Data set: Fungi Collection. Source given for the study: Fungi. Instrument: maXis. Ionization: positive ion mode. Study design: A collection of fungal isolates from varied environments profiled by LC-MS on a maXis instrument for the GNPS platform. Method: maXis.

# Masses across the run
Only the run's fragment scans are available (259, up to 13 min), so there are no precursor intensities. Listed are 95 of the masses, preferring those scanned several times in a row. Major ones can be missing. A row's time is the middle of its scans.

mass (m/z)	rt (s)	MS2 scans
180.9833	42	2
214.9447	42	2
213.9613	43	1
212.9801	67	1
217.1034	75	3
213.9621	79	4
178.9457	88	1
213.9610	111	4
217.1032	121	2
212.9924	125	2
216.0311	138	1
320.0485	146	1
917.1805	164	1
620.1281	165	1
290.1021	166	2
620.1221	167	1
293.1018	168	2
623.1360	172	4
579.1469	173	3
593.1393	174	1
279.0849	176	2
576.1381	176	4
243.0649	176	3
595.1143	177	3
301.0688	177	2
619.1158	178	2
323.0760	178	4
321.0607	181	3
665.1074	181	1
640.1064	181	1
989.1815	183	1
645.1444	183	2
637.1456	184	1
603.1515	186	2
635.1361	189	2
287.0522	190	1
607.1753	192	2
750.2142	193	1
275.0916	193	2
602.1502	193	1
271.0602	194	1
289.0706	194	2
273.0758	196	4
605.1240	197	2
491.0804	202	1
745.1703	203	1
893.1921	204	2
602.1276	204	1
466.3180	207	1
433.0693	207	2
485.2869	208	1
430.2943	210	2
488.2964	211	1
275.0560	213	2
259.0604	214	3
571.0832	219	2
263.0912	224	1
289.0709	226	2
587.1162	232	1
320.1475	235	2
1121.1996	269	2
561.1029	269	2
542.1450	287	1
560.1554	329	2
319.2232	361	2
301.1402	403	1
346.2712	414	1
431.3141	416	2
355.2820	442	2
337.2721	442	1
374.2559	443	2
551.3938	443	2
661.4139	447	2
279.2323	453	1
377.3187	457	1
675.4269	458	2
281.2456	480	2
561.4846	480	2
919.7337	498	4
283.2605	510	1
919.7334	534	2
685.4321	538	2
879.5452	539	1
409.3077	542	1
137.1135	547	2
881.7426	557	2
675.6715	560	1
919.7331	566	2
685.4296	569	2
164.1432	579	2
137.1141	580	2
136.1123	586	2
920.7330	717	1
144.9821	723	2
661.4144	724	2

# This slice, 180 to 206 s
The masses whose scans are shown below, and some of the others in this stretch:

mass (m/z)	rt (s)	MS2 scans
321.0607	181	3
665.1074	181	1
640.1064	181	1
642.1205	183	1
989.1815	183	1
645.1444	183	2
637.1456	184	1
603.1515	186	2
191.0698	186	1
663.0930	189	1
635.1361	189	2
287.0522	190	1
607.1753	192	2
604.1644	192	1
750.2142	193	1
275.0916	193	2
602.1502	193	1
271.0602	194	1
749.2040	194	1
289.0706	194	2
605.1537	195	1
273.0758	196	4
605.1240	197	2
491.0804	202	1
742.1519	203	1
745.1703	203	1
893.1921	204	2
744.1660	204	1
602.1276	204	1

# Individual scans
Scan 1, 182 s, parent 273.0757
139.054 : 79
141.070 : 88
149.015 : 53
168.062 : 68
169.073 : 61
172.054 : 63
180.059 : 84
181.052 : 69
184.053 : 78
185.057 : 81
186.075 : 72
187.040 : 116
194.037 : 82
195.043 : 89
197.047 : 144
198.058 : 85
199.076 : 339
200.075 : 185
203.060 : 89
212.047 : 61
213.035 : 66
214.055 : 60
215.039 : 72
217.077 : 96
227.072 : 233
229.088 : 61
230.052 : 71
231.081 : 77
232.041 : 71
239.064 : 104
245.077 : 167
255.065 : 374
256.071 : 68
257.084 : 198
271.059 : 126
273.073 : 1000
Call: Composition C15H13O5+; not identified further.

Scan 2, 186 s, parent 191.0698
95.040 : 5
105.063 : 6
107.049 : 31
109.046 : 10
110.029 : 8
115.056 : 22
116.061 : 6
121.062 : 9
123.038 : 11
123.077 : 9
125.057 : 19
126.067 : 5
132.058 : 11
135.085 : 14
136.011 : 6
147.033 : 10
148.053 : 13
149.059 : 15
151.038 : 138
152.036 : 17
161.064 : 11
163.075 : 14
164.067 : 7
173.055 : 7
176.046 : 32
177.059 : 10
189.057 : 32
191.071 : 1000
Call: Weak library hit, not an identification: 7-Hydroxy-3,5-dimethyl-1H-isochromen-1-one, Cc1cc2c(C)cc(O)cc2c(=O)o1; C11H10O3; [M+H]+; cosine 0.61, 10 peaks. Candidate ion formulas, none certain: C11H11O3+, score 0.90. If C11H11O3+: fragments: 163.075 C10H11O2+, 151.038 C8H7O3+, 149.059 C9H9O2+, 115.056 C9H7+, 107.049 C7H7O+. Mass differences fit CO to 163.075, C2H2O to 149.059.

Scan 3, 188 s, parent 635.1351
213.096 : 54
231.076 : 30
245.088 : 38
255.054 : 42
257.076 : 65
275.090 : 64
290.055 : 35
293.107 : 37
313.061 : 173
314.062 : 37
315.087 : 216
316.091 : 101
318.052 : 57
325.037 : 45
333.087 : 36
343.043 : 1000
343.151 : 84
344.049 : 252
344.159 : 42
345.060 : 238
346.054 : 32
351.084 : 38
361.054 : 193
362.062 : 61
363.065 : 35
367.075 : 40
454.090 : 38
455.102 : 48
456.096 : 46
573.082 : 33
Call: Best ion formula, uncertain: C30H28NaO14+. (p = 0.64).
Peak assignments:
  213.096 C7H17O7+
  257.076 C13H14NaO4+

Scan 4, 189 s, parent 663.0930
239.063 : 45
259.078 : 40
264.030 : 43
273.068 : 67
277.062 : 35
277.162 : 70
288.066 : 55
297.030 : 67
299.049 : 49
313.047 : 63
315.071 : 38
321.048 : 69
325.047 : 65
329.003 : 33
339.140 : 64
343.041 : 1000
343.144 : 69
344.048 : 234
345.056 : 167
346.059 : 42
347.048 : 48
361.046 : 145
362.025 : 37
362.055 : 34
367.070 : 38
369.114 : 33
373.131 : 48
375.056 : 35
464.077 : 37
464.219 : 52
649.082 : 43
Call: C30H24NaO16+; most likely C15H12O8 as [2M+Na]+. No structure assigned. Another ion of the same compound would help confirm this. (p = 0.79).
Peak assignments:
  321.048 C11H13O11+
  649.082 C29H22NaO16+ (CH2 lost)

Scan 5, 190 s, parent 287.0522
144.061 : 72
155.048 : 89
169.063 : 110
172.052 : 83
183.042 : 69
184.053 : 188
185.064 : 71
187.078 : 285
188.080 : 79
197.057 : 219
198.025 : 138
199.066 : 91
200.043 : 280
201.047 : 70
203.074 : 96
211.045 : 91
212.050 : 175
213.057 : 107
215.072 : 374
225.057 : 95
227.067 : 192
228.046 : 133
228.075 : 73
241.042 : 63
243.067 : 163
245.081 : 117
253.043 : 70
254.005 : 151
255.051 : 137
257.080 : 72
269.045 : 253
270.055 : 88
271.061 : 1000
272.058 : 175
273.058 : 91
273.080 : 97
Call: Best ion formula, uncertain: C15H11O6+.

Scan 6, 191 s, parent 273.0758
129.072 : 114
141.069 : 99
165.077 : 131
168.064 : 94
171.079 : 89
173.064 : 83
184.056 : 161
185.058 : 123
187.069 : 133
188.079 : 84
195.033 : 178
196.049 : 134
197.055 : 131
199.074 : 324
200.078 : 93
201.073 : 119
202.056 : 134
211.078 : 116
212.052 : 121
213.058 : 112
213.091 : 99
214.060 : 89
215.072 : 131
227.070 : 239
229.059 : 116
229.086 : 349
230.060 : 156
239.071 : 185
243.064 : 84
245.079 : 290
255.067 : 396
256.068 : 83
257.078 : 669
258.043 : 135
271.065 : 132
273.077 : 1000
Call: Composition C15H13O5+; not identified further.

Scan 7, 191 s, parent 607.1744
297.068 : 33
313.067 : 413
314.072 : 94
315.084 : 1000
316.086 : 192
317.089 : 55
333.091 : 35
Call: Composition C30H32NaO12+; not identified further. (p = 0.95)

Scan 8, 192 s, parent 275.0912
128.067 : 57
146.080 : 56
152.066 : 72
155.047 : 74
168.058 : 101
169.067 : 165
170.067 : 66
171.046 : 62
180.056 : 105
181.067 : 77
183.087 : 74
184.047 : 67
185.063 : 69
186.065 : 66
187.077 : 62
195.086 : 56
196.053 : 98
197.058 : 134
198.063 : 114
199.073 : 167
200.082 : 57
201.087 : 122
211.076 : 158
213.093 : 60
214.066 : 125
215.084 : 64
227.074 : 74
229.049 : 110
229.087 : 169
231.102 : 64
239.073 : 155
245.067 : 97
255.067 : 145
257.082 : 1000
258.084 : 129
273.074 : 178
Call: Composition C15H15O5+; not identified further. (p = 1.00).
Peak assignments:
  155.047 C11H7O+
  197.058 C13H9O2+ (C2H6O3 lost)
  211.076 C14H11O2+ (CH2O2 + H2O lost)
  213.093 C14H13O2+ (CH2O3 lost)
  229.049 C13H9O4+ (C2H6O lost)
  229.087 C14H13O3+ (CH2O2 lost)
  231.102 C14H15O3+ (CO2 lost)
  257.082 C15H13O4+ (H2O lost)
Chance of each structure for C15H16O6 [M+H-H2O]+:
  0.26 Altenuene, COc1cc(O)c2c(c1)C1=CC(O)C(O)CC1(C)OC2=O
  0.74 other

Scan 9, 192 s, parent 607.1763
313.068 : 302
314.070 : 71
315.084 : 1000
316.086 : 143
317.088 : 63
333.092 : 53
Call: Composition C30H32NaO12+; not identified further. (p = 0.95)

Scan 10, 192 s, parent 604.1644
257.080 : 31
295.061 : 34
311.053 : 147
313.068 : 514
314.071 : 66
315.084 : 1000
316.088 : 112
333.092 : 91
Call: Candidate ion formulas, none certain: C28H30NO14+, score 0.34.

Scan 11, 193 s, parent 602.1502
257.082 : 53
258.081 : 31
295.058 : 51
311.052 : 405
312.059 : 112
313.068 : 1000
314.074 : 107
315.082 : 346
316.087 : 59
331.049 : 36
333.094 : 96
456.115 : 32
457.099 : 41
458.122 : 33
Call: Candidate ion formulas, none certain: C28H28NO14+, score 0.25.

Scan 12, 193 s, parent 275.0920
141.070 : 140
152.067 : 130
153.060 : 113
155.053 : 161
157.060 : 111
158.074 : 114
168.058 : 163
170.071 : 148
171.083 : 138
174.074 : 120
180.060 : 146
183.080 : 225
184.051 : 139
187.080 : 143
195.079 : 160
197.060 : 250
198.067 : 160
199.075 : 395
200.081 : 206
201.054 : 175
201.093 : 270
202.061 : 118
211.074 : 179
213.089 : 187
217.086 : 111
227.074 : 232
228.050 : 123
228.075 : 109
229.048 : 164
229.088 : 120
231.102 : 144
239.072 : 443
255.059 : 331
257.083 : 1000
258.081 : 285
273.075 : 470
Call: Composition C15H15O5+; not identified further.

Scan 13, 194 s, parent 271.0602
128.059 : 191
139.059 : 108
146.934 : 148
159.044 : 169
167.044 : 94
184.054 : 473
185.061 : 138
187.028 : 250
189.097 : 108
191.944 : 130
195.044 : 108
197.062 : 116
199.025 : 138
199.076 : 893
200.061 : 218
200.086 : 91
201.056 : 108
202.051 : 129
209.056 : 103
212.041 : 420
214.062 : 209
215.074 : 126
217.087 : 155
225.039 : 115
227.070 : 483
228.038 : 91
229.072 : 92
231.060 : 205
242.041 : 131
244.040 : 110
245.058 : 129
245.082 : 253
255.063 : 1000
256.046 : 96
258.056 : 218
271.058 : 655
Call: Composition C15H11O5+; not identified further.

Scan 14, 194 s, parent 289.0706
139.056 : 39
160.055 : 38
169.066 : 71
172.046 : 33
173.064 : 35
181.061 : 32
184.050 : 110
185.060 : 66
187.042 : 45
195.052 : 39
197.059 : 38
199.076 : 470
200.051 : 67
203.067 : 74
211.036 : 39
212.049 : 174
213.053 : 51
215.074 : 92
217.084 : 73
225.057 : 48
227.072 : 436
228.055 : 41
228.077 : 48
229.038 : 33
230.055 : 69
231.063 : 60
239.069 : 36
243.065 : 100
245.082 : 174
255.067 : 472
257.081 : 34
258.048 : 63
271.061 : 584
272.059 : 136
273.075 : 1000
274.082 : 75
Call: C15H13O6+; most likely C15H12O6 as [M+H]+. No structure assigned. (p = 0.97).
Peak assignments:
  169.066 C12H9O+
  185.060 C12H9O2+
  199.076 C13H11O2+ (C2H2O4 lost)
  217.084 C13H13O3+ (C2O3 lost)
  227.072 C14H11O3+ (CH2O3 lost)
  231.063 C13H11O4+ (C2H2O2 lost)
  243.065 C14H11O4+ (CH2O2 lost)
  245.082 C14H13O4+ (CO2 lost)
  271.061 C15H11O5+ (H2O lost)

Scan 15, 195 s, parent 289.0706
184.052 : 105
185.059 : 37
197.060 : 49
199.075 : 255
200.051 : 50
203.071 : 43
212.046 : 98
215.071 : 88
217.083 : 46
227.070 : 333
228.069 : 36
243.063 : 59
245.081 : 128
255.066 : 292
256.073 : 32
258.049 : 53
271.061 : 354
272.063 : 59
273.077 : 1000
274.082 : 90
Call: C15H13O6+; most likely C15H12O6 as [M+H]+. No structure assigned.

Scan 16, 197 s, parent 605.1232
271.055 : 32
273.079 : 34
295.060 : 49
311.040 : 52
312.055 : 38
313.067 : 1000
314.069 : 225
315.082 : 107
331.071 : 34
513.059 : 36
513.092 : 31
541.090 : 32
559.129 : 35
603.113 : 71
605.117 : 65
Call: Candidate ion formulas, none certain: C24H30O16P+, score 0.08.

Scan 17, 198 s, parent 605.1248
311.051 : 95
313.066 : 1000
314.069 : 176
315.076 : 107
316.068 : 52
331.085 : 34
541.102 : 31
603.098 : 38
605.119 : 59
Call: Candidate ion formulas, none certain: C29H26NaO13+, score 0.16.

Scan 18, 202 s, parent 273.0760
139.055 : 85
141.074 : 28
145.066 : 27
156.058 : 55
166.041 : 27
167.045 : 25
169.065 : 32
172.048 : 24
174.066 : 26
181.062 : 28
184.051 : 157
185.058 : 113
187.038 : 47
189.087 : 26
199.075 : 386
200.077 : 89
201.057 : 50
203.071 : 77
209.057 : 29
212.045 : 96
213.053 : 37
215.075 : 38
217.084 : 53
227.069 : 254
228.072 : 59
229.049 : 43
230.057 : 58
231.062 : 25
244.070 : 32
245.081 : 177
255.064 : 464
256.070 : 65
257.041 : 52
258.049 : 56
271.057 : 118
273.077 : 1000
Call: Composition C15H13O5+; not identified further. (p = 1.00).
Peak assignments:
  139.055 C11H7+
  145.066 C10H9O+
  169.065 C12H9O+
  185.058 C12H9O2+ (C3H4O3 lost)
  187.038 C11H7O3+ (C4H6O2 lost)
  199.075 C13H11O2+ (C2H2O3 lost)
  203.071 C12H11O3+ (C3H2O2 lost)
  213.053 C13H9O3+ (C2H4O2 lost)
  217.084 C13H13O3+ (C2O2 lost)
  227.069 C14H11O3+ (CH2O2 lost)
  229.049 C13H9O4+ (C2H4O lost)
  245.081 C14H13O4+ (CO lost)
  255.064 C15H11O4+ (H2O lost)
  273.077 C15H13O5+ (precursor)

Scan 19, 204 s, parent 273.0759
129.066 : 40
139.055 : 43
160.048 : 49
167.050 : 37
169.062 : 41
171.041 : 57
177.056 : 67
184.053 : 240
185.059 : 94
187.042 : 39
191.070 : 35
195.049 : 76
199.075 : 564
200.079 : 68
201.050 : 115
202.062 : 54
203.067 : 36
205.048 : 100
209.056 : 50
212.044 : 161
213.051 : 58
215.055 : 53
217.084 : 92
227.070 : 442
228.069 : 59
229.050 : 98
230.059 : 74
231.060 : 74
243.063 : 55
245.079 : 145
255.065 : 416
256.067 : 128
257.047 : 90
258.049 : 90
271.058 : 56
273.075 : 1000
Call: Composition C15H13O5+; not identified further. (p = 1.00).
Peak assignments:
  139.055 C11H7+
  167.050 C12H7O+
  177.056 C10H9O3+ (C5H4O2 lost)
  191.070 C11H11O3+ (C4H2O2 lost)
  199.075 C13H11O2+ (C2H2O3 lost)
  205.048 C11H9O4+ (C4H4O lost)
  217.084 C13H13O3+ (C2O2 lost)
  227.070 C14H11O3+ (CH2O2 lost)
  229.050 C13H9O4+ (C2H4O lost)
  243.063 C14H11O4+ (CH2O lost)
  245.079 C14H13O4+ (CO lost)
  255.065 C15H11O4+ (H2O lost)
  273.075 C15H13O5+ (precursor)

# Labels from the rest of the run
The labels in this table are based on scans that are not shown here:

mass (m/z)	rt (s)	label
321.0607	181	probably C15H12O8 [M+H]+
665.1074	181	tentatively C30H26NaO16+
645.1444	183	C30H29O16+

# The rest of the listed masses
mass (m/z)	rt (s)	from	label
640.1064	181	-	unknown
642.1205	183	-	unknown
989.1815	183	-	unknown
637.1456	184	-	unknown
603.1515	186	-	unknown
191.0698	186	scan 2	unknown
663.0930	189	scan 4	probably C15H12O8 [2M+Na]+
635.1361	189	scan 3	tentatively C30H28NaO14+
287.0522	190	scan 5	tentatively C15H11O6+
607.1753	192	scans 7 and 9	C30H32NaO12+
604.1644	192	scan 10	unknown
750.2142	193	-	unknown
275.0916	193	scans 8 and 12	C15H15O5+
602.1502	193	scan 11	unknown
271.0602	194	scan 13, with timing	probably [M+H-H2O]+ of the molecule that gives 289.0706 (C15H12O6)
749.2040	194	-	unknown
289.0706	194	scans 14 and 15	probably C15H12O6 [M+H]+
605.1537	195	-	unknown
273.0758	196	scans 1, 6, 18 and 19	probably C15H13O5+
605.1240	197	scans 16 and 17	unknown
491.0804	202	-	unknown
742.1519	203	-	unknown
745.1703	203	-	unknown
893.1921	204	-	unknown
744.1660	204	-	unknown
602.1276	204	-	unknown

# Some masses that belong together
- At 194 s, 2 masses probably come from one molecule, C15H12O6: 289.0706 [M+H]+ and 271.0602 [M+H-H2O]+.